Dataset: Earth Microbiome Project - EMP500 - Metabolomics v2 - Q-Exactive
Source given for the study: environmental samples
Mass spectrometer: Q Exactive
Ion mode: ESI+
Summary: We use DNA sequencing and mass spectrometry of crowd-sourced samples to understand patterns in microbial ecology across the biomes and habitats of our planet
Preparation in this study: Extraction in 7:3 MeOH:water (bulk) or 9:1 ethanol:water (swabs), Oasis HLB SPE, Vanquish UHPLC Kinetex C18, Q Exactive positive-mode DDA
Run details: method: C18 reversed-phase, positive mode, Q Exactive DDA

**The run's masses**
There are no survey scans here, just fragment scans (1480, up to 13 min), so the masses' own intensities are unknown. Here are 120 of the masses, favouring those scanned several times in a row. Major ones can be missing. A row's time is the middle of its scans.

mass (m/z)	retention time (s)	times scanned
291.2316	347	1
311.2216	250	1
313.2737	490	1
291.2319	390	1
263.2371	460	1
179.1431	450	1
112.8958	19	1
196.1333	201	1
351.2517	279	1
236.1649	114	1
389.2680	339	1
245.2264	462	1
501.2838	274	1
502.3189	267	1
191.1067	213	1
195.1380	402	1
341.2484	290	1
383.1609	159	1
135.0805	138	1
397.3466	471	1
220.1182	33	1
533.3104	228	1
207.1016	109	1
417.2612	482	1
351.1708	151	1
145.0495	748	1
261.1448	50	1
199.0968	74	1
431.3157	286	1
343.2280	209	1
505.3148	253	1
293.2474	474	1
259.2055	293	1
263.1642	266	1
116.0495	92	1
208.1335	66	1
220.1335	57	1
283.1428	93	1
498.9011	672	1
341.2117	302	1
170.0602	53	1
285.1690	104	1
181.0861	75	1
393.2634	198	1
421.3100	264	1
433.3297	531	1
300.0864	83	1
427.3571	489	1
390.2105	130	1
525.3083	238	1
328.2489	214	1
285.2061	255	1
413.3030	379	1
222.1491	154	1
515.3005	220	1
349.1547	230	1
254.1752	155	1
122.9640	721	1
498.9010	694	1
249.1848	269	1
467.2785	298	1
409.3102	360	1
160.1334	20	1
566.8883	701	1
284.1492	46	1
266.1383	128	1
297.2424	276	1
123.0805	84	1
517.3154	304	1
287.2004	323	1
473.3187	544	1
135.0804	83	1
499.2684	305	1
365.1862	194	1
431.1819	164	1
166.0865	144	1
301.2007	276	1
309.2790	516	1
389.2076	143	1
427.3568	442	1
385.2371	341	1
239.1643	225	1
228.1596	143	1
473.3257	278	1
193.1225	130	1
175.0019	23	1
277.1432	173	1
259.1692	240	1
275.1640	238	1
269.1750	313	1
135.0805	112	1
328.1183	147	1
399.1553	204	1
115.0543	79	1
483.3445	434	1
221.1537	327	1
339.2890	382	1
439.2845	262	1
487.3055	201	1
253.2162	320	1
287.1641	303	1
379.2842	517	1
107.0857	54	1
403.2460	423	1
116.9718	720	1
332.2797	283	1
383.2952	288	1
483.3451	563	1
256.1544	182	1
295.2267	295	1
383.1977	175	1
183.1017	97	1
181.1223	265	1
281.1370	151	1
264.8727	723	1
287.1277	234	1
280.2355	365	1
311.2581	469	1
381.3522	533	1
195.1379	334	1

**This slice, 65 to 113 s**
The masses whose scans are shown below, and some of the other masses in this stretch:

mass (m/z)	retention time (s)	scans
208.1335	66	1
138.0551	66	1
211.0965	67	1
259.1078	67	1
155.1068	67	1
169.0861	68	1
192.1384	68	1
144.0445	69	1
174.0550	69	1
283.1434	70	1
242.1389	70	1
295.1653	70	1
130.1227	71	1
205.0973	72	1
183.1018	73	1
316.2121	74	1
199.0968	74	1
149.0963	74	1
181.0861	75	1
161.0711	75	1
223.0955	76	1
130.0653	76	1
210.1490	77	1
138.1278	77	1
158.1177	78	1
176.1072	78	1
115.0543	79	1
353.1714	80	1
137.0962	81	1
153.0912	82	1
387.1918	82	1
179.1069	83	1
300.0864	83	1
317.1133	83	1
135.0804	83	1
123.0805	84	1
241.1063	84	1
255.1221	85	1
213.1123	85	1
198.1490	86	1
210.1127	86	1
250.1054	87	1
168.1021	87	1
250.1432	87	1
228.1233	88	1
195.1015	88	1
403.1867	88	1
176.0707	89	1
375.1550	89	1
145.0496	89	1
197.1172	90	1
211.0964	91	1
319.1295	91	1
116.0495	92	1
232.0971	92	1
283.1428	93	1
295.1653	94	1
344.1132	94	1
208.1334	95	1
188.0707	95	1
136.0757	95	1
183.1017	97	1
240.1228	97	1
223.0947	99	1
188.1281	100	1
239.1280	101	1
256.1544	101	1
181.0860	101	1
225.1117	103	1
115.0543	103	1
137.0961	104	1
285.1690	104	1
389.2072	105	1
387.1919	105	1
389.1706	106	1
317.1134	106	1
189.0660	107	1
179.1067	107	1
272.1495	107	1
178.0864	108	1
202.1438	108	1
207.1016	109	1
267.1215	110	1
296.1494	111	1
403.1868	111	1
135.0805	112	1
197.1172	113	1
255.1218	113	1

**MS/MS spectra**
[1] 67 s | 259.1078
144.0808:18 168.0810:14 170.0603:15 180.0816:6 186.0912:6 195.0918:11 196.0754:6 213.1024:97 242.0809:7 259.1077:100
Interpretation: C14H15N2O3+; most likely C14H14N2O3 as [M+H]+. No structure assigned.
Peak assignments: 144.0808 = C10H10N+ | 168.0810 = C12H10N+ loss of C2H5NO3 | 170.0603 = C11H8NO+ loss of C3H7NO2 | 180.0816 = C13H10N+ loss of CH5NO3 | 186.0912 = C12H12NO+ loss of C2H3NO2 | 195.0918 = C13H11N2+ loss of CH2O2 + H2O | 196.0754 = C13H10NO+ loss of CH5NO2 | 213.1024 = C13H13N2O+ loss of CH2O2 | 242.0809 = C14H12NO3+ loss of NH3 | 259.1077 = C14H15N2O3+ (precursor)

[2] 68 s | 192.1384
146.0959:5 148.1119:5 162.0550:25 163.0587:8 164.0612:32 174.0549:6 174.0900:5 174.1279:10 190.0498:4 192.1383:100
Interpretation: Ion formula C12H18NO+; adduct and structure open. A better scan would help confirm this.

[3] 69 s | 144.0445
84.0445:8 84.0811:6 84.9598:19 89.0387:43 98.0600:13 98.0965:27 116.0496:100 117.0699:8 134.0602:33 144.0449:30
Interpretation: Ion formula C9H6NO+; adduct and structure open.
Candidates for C9H7NO2 [M+H-H2O]+, with the chance of each: Indole-2-carboxylic acid, O=C(O)c1cc2ccccc2[nH]1 (0.21) | not listed (0.79)
Peak assignments: 89.0387 = C7H5+ loss of C2HNO | 116.0496 = C8H6N+ loss of CO | 144.0449 = C9H6NO+ (precursor)

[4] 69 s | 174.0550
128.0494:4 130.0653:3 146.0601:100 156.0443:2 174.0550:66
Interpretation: Ion formula C10H8NO2+; adduct and structure open.
Peak assignments: 146.0601 = C9H8NO+ loss of CO | 174.0550 = C10H8NO2+ (precursor)

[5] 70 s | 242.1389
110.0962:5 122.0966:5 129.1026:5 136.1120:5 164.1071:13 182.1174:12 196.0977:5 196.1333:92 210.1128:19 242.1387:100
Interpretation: C12H20NO4+; most likely C12H19NO4 as [M+H]+. No structure assigned.
Peak assignments: 110.0962 = C7H12N+ | 122.0966 = C8H12N+ | 136.1120 = C9H14N+ | 164.1071 = C10H14NO+ loss of C2H6O3 | 182.1174 = C10H16NO2+ loss of C2H4O2 | 196.0977 = C10H14NO3+ loss of C2H6O | 196.1333 = C11H18NO2+ loss of CH2O2 | 210.1128 = C11H16NO3+ loss of CH4O | 242.1387 = C12H20NO4+ (precursor)

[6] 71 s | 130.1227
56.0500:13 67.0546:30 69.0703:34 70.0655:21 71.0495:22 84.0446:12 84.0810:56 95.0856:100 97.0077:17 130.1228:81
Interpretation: Ion formula C7H16NO+; adduct and structure open.
Peak assignments: 56.0500 = C3H6N+ loss of C4H10O | 67.0546 = C5H7+ | 69.0703 = C5H9+ loss of C2H7NO | 70.0655 = C4H8N+ loss of C3H8O | 71.0495 = C4H7O+ loss of C3H9N | 84.0810 = C5H10N+ loss of C2H6O | 95.0856 = C7H11+ loss of H2O + NH3 | 130.1228 = C7H16NO+ (precursor)

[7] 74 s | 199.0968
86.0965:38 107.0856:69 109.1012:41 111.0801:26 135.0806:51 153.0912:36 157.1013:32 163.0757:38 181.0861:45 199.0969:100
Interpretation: Precursor loses H2O to 181.0861, 2 H2O to 163.0757, CH2O2 to 153.0912. By mass alone: 153.0912 C9H13O2+, 111.0801 C7H11O+, 109.1012 C8H13+, 107.0856 C8H11+.

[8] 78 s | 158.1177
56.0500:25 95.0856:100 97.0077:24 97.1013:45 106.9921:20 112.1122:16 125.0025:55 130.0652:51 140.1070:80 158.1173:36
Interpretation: Ion formula C8H16NO2+; adduct and structure open.
Peak assignments: 56.0500 = C3H6N+ | 95.0856 = C7H11+ loss of CH5NO2 | 97.1013 = C7H13+ loss of CH3NO2 | 112.1122 = C7H14N+ loss of CH2O2 | 140.1070 = C8H14NO+ loss of H2O | 158.1173 = C8H16NO2+ (precursor)

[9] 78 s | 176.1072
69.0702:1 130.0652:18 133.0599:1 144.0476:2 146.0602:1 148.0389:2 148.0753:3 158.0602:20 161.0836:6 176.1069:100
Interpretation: Ion formula C11H14NO+; adduct and structure open.
Peak assignments: 69.0702 = C5H9+ | 130.0652 = C9H8N+ loss of C2H6O | 146.0602 = C9H8NO+ loss of C2H6 | 148.0753 = C9H10NO+ loss of C2H4 | 161.0836 = C10H11NO+• | 176.1069 = C11H14NO+ (precursor)

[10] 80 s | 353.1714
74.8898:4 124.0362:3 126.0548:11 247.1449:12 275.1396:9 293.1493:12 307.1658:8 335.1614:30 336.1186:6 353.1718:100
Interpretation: Ion formula probably C17H25N2O6+.
Peak assignments: 126.0548 = C6H8NO2+ | 247.1449 = C14H19N2O2+ | 275.1396 = C15H19N2O3+ loss of C2H6O3 | 293.1493 = C15H21N2O4+ loss of C2H4O2 | 307.1658 = C16H23N2O4+ loss of CH2O2 | 335.1614 = C17H23N2O5+ loss of H2O | 353.1718 = C17H25N2O6+ (precursor)

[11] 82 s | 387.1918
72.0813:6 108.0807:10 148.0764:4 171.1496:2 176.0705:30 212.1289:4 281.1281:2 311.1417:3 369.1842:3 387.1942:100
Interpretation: Candidate ion formulas, none certain: C13H33N4O5P2+ 0.39. By mass alone: 171.1496 C9H19N2O+, 108.0807 C7H10N+, 72.0813 C4H10N+.

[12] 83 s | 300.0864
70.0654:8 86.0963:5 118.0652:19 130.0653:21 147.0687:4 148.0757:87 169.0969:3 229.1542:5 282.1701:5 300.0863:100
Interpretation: Ion formula C16H14NO5+; adduct and structure open. This ion alone may not settle the call.
Peak assignments: 70.0654 = C4H8N+ | 118.0652 = C8H8N+ | 130.0653 = C9H8N+ | 148.0757 = C9H10NO+ | 300.0863 = C16H14NO5+ (precursor)

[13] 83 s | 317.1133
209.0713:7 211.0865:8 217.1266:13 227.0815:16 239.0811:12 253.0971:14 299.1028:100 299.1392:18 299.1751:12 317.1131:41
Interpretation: C16H17N2O5+; most likely C16H16N2O5 as [M+H]+. No structure assigned.
Peak assignments: 209.0713 = C13H9N2O+ | 211.0865 = C13H11N2O+ | 227.0815 = C13H11N2O2+ loss of C3H6O3 | 239.0811 = C14H11N2O2+ loss of C2H6O3 | 253.0971 = C15H13N2O2+ loss of CH2O2 + H2O | 299.1028 = C16H15N2O4+ loss of H2O | 317.1131 = C16H17N2O5+ (precursor)

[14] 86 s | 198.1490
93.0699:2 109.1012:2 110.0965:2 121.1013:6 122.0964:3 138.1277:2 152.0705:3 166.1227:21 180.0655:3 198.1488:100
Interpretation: C11H20NO2+; most likely C11H19NO2 as [M+H]+. No structure assigned.
Peak assignments: 93.0699 = C7H9+ | 109.1012 = C8H13+ loss of C3H7NO2 | 110.0965 = C7H12N+ loss of C4H8O2 | 122.0964 = C8H12N+ loss of C3H8O2 | 138.1277 = C9H16N+ loss of C2H4O2 | 166.1227 = C10H16NO+ loss of CH4O | 198.1488 = C11H20NO2+ (precursor)

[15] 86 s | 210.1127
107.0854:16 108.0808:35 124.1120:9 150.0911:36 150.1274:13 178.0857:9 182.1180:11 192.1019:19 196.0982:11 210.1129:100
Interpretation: Ion formula C11H16NO3+; adduct and structure open.
Peak assignments: 107.0854 = C8H11+ | 108.0808 = C7H10N+ | 124.1120 = C8H14N+ loss of C3H2O3 | 150.0911 = C9H12NO+ loss of C2H4O2 | 178.0857 = C10H12NO2+ loss of CH4O | 182.1180 = C10H16NO2+ loss of CO | 192.1019 = C11H14NO2+ loss of H2O | 210.1129 = C11H16NO3+ (precursor)

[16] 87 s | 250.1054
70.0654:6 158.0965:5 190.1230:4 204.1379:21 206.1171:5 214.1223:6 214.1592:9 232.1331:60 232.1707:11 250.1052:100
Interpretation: Ion formula C11H17NNaO4+; adduct and structure open. This ion alone may not settle the call.

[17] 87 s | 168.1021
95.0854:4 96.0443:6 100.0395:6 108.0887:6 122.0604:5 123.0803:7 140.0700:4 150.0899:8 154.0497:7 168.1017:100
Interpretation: Ion formula C9H14NO2+; adduct and structure open.
Candidates for C9H13NO2 [M+H]+, with the chance of each: pyrithyldione, CCC1(CC)C(=O)C=CN=C1O (0.14) | not listed (0.86)
Peak assignments: 95.0854 = C7H11+ loss of C2H3NO2 | 96.0443 = C5H6NO+ loss of C4H8O | 100.0395 = C4H6NO2+ loss of C5H8 | 122.0604 = C7H8NO+ loss of C2H6O | 140.0700 = C7H10NO2+ loss of C2H4 | 168.1017 = C9H14NO2+ (precursor)

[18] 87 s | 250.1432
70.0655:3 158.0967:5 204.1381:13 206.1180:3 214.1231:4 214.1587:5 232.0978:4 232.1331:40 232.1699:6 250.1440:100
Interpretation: Ion formula probably C14H20NO3+.
Peak assignments: 70.0655 = C4H8N+ | 158.0967 = C11H12N+ loss of C3H8O3 | 204.1381 = C13H18NO+ loss of CH2O2 | 206.1180 = C12H16NO2+ loss of C2H4O | 214.1231 = C14H16NO+ loss of 2 H2O | 232.1331 = C14H18NO2+ loss of H2O | 250.1440 = C14H20NO3+ (precursor)

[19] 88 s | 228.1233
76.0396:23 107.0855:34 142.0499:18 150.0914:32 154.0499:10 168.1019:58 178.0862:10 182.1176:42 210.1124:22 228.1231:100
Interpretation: Ion formula C11H18NO4+; adduct and structure open.
Peak assignments: 76.0396 = C2H6NO2+ | 107.0855 = C8H11+ | 142.0499 = C6H8NO3+ loss of C5H10O | 150.0914 = C9H12NO+ loss of C2H6O3 | 154.0499 = C7H8NO3+ loss of C4H10O | 168.1019 = C9H14NO2+ loss of C2H4O2 | 178.0862 = C10H12NO2+ | 182.1176 = C10H16NO2+ loss of CH2O2 | 210.1124 = C11H16NO3+ loss of H2O | 228.1231 = C11H18NO4+ (precursor)

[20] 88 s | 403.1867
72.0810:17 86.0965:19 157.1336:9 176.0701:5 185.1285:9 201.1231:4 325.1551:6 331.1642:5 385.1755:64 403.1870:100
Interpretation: C21H27N2O6+; most likely C21H26N2O6 as [M+H]+. No structure assigned.
Peak assignments: 72.0810 = C4H10N+ | 86.0965 = C5H12N+ | 157.1336 = C8H17N2O+ | 176.0701 = C10H10NO2+ | 185.1285 = C9H17N2O2+ | 201.1231 = C9H17N2O3+ | 325.1551 = C19H21N2O3+ loss of C2H6O3 | 331.1642 = C18H23N2O4+ loss of C3H4O2 | 385.1755 = C21H25N2O5+ loss of H2O | 403.1870 = C21H27N2O6+ (precursor)

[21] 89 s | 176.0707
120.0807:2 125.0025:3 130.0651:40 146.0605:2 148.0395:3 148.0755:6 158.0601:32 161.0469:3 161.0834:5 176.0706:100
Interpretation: C10H10NO2+; most likely C10H9NO2 as [M+H]+. No structure assigned.
Peak assignments: 120.0807 = C8H10N+ loss of C2O2 | 130.0651 = C9H8N+ loss of CH2O2 | 148.0395 = C8H6NO2+ loss of C2H4 | 148.0755 = C9H10NO+ loss of CO | 158.0601 = C10H8NO+ loss of H2O | 176.0706 = C10H10NO2+ (precursor)

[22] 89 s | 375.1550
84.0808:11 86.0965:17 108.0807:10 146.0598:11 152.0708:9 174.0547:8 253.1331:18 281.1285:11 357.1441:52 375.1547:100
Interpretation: Ion formula probably C19H23N2O6+.
Candidates for C19H22N2O6 [M+H]+, with the chance of each: O=C(O)C=C(C(=O)O)C12CCN3CC4=CCOC5CC(=O)NC1C5C4CC32 (0.29) | not listed (0.71)
Peak assignments: 84.0808 = C5H10N+ | 86.0965 = C5H12N+ | 108.0807 = C7H10N+ | 146.0598 = C9H8NO+ | 152.0708 = C8H10NO2+ | 174.0547 = C10H8NO2+ | 253.1331 = C16H17N2O+ | 281.1285 = C17H17N2O2+ loss of C2H6O4 | 357.1441 = C19H21N2O5+ loss of H2O | 375.1547 = C19H23N2O6+ (precursor)

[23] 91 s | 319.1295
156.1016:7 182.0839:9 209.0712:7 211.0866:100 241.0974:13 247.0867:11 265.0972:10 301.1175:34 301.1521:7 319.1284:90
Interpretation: C16H19N2O5+; most likely C16H18N2O5 as [M+H]+. No structure assigned.
Candidates for C16H18N2O5 [M+H]+, with the chance of each: 1-(1H-perimidin-2-yl)pentane-1,2,3,4,5-pentol, OCC(O)C(O)C(O)C(O)C1=Nc2cccc3cccc(c23)N1 (0.16) | 1-(9H-pyrido[3,4-b]indol-1-yl)pentane-1,2,3,4,5-pentol, OCC(O)C(O)C(O)C(O)c1nccc2c1[nH]c1ccccc12 (in silico) (0.13) | 1-(1H-benzo[f]benzimidazol-2-yl)pentane-1,2,3,4,5-pentol, OCC(O)C(O)C(O)C(O)c1nc2cc3ccccc3cc2[nH]1 (0.13) | OCc1cc2c([nH]c3ccccc32)c(C(O)C(O)C(O)CO)n1 (0.06) | not listed (0.52)
Peak assignments: 156.1016 = C8H14NO2+ | 209.0712 = C13H9N2O+ | 211.0866 = C13H11N2O+ | 241.0974 = C14H13N2O2+ loss of C2H6O3 | 247.0867 = C16H11N2O+ | 265.0972 = C16H13N2O2+ loss of 3 H2O | 301.1175 = C16H17N2O4+ loss of H2O | 319.1284 = C16H19N2O5+ (precursor)

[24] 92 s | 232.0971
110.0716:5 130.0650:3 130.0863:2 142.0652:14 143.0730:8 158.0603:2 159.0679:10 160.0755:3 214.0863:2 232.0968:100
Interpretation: C13H14NO3+; most likely C13H13NO3 as [M+H]+. No structure assigned.
Peak assignments: 130.0650 = C9H8N+ | 142.0652 = C10H8N+ loss of C3H6O3 | 143.0730 = C10H9N+• | 158.0603 = C10H8NO+ loss of C3H6O2 | 159.0679 = C10H9NO+• | 160.0755 = C10H10NO+ loss of C3H4O2 | 214.0863 = C13H12NO2+ loss of H2O | 232.0968 = C13H14NO3+ (precursor)

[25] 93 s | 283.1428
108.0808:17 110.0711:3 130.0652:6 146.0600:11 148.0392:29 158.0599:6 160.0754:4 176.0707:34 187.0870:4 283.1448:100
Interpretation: C17H19N2O2+; most likely C17H18N2O2 as [M+H]+. No structure assigned.
Peak assignments: 108.0808 = C7H10N+ | 130.0652 = C9H8N+ | 146.0600 = C9H8NO+ | 148.0392 = C8H6NO2+ | 158.0599 = C10H8NO+ | 160.0754 = C10H10NO+ | 176.0707 = C10H10NO2+ | 187.0870 = C11H11N2O+ loss of C6H8O | 283.1448 = C17H19N2O2+ (precursor)

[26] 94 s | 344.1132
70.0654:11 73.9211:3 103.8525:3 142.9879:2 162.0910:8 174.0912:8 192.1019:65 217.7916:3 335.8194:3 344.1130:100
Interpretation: Formula only (level 4): C18H17NO6, [M+H]+.
Peak assignments: 70.0654 = C4H8N+ | 162.0910 = C10H12NO+ | 174.0912 = C11H12NO+ | 192.1019 = C11H14NO2+ | 344.1130 = C18H18NO6+ (precursor)

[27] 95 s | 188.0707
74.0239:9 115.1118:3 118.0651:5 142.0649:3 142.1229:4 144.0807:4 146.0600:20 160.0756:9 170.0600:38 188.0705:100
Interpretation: Ion formula C11H10NO2+; adduct and structure open.
Peak assignments: 74.0239 = C2H4NO2+ | 118.0651 = C8H8N+ loss of C3H2O2 | 142.0649 = C10H8N+ loss of CH2O2 | 144.0807 = C10H10N+ loss of CO2 | 146.0600 = C9H8NO+ loss of C2H2O | 160.0756 = C10H10NO+ loss of CO | 170.0600 = C11H8NO+ loss of H2O | 188.0705 = C11H10NO2+ (precursor)

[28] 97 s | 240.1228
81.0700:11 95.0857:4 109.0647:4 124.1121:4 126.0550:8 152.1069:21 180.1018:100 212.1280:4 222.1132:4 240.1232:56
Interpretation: Ion formula C12H18NO4+; adduct and structure open.
Peak assignments: 81.0700 = C6H9+ | 109.0647 = C7H9O+ | 126.0550 = C6H8NO2+ | 152.1069 = C9H14NO+ loss of C3H4O3 | 180.1018 = C10H14NO2+ loss of C2H4O2 | 212.1280 = C11H18NO3+ loss of CO | 240.1232 = C12H18NO4+ (precursor)

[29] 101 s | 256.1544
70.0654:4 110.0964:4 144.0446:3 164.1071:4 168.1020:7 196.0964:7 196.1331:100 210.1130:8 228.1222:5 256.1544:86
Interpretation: Ion formula C13H22NO4+; adduct and structure open.
Peak assignments: 168.1020 = C9H14NO2+ loss of C4H8O2 | 196.0964 = C10H14NO3+ loss of C3H8O | 196.1331 = C11H18NO2+ loss of C2H4O2 | 210.1130 = C11H16NO3+ loss of C2H6O | 228.1222 = C11H18NO4+ loss of C2H4 | 256.1544 = C13H22NO4+ (precursor)

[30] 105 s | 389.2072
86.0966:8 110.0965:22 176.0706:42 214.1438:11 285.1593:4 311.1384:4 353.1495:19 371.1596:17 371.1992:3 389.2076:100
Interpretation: C21H29N2O5+; most likely C21H28N2O5 as [M+H]+. No structure assigned.
Candidates for C21H28N2O5 [M+H]+, with the chance of each: CCC1CN2CCc3c([nH]c4cc(O)c(O)cc34)C2CC1C(CO)C(=O)OC (0.26) | CCC1CN2CCc3c([nH]c4cc(O)cc(O)c34)C2CC1C(CO)C(=O)OC (in silico) (0.03) | CCC1CN2CCC3(C(O)=Nc4cccc(O)c43)C2CC1C(CO)C(=O)OC (in silico) (0.03) | not listed (0.68)
Peak assignments: 86.0966 = C5H12N+ | 110.0965 = C7H12N+ | 176.0706 = C10H10NO2+ | 214.1438 = C11H20NO3+ | 285.1593 = C17H21N2O2+ | 311.1384 = C18H19N2O3+ | 389.2076 = C21H29N2O5+ (precursor)

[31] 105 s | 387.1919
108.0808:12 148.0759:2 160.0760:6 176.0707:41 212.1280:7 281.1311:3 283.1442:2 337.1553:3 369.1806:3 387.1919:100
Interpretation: C21H27N2O5+; most likely C21H26N2O5 as [M+H]+. No structure assigned.
Peak assignments: 108.0808 = C7H10N+ | 148.0759 = C9H10NO+ | 160.0760 = C10H10NO+ | 176.0707 = C10H10NO2+ | 212.1280 = C11H18NO3+ | 283.1442 = C17H19N2O2+ | 337.1553 = C20H21N2O3+ | 369.1806 = C21H25N2O4+ loss of H2O | 387.1919 = C21H27N2O5+ (precursor)

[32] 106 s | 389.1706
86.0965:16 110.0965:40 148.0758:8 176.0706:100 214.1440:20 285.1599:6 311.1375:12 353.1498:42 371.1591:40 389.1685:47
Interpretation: C20H25N2O6+; most likely C20H24N2O6 as [M+H]+. No structure assigned.
Peak assignments: 86.0965 = C5H12N+ | 110.0965 = C7H12N+ | 148.0758 = C9H10NO+ | 176.0706 = C10H10NO2+ | 214.1440 = C11H20NO3+ | 285.1599 = C17H21N2O2+ | 311.1375 = C15H21NO6+• | 353.1498 = C20H21N2O4+ loss of 2 H2O | 371.1591 = C20H23N2O5+ loss of H2O | 389.1685 = C20H25N2O6+ (precursor)

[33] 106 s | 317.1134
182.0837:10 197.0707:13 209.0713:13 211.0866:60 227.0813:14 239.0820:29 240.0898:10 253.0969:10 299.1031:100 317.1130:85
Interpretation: C16H17N2O5+; most likely C16H16N2O5 as [M+H]+. No structure assigned.
Peak assignments: 197.0707 = C12H9N2O+ | 209.0713 = C13H9N2O+ | 211.0866 = C13H11N2O+ | 227.0813 = C13H11N2O2+ loss of C3H6O3 | 239.0820 = C14H11N2O2+ loss of C2H6O3 | 240.0898 = C14H12N2O2+• | 253.0969 = C15H13N2O2+ loss of CH2O2 + H2O | 299.1031 = C16H15N2O4+ loss of H2O | 317.1130 = C16H17N2O5+ (precursor)

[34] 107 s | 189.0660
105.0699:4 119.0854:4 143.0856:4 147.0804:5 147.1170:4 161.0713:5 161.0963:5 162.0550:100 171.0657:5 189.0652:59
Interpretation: C10H9N2O2+; most likely C10H8N2O2 as [M+H]+. No structure assigned.
Candidates for C10H8N2O2 [M+H]+, with the chance of each: 4-oxo-1H-quinoline-2-carboxamide, NC(=O)c1cc(=O)c2ccccc2[nH]1 (0.09) | 8-hydroxyquinoline-2-carboxamide, NC(=O)c1ccc2cccc(O)c2n1 (0.07) | not listed (0.84)
Peak assignments: 105.0699 = C8H9+ loss of C2N2O2 | 161.0713 = C9H9N2O+ loss of CO | 162.0550 = C9H8NO2+ loss of HCN | 189.0652 = C10H9N2O2+ (precursor)

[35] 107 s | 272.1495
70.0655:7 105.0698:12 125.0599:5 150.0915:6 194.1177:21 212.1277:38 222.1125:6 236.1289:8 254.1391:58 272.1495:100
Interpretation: C13H22NO5+; most likely C13H21NO5 as [M+H]+. No structure assigned.
Peak assignments: 70.0655 = C4H8N+ | 105.0698 = C8H9+ | 125.0599 = C7H9O2+ | 150.0915 = C9H12NO+ | 194.1177 = C11H16NO2+ loss of C2H6O3 | 212.1277 = C11H18NO3+ loss of C2H4O2 | 222.1125 = C12H16NO3+ | 236.1289 = C13H18NO3+ loss of 2 H2O | 254.1391 = C13H20NO4+ loss of H2O | 272.1495 = C13H22NO5+ (precursor)

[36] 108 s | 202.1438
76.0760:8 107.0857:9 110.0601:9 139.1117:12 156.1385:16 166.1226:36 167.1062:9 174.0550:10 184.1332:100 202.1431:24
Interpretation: C10H20NO3+; most likely C10H19NO3 as [M+H]+. No structure assigned.
Candidates for C10H19NO3 [M+H]+, with the chance of each: 4-amino-5-oxodecanoic acid, CCCCCC(=O)C(N)CCC(=O)O (0.23) | 8(S)-Amino-2(R)-methyl-7-oxononanoic acid, CC(N)C(=O)CCCCC(C)C(=O)O (0.04) | not listed (0.73)
Peak assignments: 76.0760 = C3H10NO+ | 107.0857 = C8H11+ | 110.0601 = C6H8NO+ | 139.1117 = C9H15O+ loss of CH5NO2 | 156.1385 = C9H18NO+ loss of CH2O2 | 166.1226 = C10H16NO+ loss of 2 H2O | 167.1062 = C10H15O2+ loss of H2O + NH3 | 184.1332 = C10H18NO2+ loss of H2O | 202.1431 = C10H20NO3+ (precursor)

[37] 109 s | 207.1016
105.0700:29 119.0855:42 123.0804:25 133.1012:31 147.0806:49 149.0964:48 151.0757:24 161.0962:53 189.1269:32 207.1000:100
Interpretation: Precursor loses CH2O2 to 161.0962, C2H4O2 to 147.0806. By mass alone: 151.0757 C9H11O2+, 149.0964 C10H13O+, 119.0855 C9H11+, 105.0700 C8H9+.

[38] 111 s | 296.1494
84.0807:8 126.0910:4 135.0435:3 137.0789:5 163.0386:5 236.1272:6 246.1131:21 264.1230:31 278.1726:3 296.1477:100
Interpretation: Ion formula C15H22NO5+; adduct and structure open.
Peak assignments: 84.0807 = C5H10N+ | 126.0910 = C7H12NO+ | 135.0435 = C8H7O2+ | 163.0386 = C9H7O3+ | 236.1272 = C13H18NO3+ loss of C2H4O2 | 246.1131 = C14H16NO3+ | 264.1230 = C14H18NO4+ loss of CH4O | 296.1477 = C15H22NO5+ (precursor)

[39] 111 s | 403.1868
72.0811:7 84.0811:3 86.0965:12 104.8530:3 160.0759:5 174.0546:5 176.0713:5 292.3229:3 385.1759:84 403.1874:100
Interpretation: C21H27N2O6+; most likely C21H26N2O6 as [M+H]+. No structure assigned.
Peak assignments: 72.0811 = C4H10N+ | 84.0811 = C5H10N+ | 86.0965 = C5H12N+ | 160.0759 = C10H10NO+ | 174.0546 = C10H8NO2+ | 176.0713 = C10H10NO2+ | 385.1759 = C21H25N2O5+ loss of H2O | 403.1874 = C21H27N2O6+ (precursor)

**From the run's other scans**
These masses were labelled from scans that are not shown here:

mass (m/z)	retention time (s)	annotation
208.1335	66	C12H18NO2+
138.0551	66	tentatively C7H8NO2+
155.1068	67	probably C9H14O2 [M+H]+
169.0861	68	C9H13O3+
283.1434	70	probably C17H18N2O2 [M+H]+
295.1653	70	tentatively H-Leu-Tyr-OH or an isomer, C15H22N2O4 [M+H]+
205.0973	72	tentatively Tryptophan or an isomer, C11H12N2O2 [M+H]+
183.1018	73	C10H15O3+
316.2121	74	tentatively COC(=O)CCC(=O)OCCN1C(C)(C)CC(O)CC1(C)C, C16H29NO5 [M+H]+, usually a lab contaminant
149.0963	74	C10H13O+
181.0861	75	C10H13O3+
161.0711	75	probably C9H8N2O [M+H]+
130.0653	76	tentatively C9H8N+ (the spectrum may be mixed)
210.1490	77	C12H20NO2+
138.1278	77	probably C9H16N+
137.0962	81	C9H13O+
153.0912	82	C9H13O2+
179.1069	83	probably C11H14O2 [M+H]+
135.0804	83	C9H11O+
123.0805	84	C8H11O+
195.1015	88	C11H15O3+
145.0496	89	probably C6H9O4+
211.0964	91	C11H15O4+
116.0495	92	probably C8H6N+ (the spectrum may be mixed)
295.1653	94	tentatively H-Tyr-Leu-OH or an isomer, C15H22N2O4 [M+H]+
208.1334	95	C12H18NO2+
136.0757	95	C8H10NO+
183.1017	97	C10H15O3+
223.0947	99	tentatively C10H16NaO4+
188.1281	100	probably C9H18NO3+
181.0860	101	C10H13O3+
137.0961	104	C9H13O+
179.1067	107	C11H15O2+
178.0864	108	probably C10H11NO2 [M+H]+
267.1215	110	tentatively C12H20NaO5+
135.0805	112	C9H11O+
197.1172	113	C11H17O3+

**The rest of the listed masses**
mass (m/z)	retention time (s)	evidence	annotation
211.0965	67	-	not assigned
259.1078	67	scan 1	probably C14H14N2O3 [M+H]+
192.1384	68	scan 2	probably C12H18NO+
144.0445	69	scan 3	C9H6NO+
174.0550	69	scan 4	C10H8NO2+
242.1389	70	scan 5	probably C12H19NO4 [M+H]+
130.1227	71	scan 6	C7H16NO+
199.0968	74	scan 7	not assigned
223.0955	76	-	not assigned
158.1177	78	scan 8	C8H16NO2+
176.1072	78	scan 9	C11H14NO+
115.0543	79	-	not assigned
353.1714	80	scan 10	tentatively C17H25N2O6+
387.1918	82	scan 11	not assigned
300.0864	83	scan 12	probably C16H14NO5+
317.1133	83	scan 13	probably C16H16N2O5 [M+H]+
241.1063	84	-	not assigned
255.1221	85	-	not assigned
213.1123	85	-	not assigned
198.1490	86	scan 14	probably C11H19NO2 [M+H]+
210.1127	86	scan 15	C11H16NO3+
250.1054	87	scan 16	probably C11H17NNaO4+
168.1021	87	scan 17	C9H14NO2+
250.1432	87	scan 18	tentatively C14H20NO3+
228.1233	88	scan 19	C11H18NO4+
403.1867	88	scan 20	probably C21H26N2O6 [M+H]+
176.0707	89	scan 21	probably C10H9NO2 [M+H]+
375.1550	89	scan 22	tentatively C19H23N2O6+
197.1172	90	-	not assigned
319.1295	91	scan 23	probably C16H18N2O5 [M+H]+
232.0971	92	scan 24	probably C13H13NO3 [M+H]+
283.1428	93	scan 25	probably C17H18N2O2 [M+H]+
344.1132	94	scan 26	probably C18H17NO6 [M+H]+
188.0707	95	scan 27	C11H10NO2+
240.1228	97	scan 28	C12H18NO4+
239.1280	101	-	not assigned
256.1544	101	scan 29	C13H22NO4+
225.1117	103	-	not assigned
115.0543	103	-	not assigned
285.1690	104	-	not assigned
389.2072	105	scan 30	probably C21H28N2O5 [M+H]+
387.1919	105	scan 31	probably C21H26N2O5 [M+H]+
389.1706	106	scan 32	probably C20H24N2O6 [M+H]+
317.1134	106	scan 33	probably C16H16N2O5 [M+H]+
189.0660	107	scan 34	probably C10H8N2O2 [M+H]+
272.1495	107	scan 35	probably C13H21NO5 [M+H]+
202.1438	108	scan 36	probably C10H19NO3 [M+H]+
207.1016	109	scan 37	not assigned
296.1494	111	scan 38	C15H22NO5+
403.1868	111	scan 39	probably C21H26N2O6 [M+H]+
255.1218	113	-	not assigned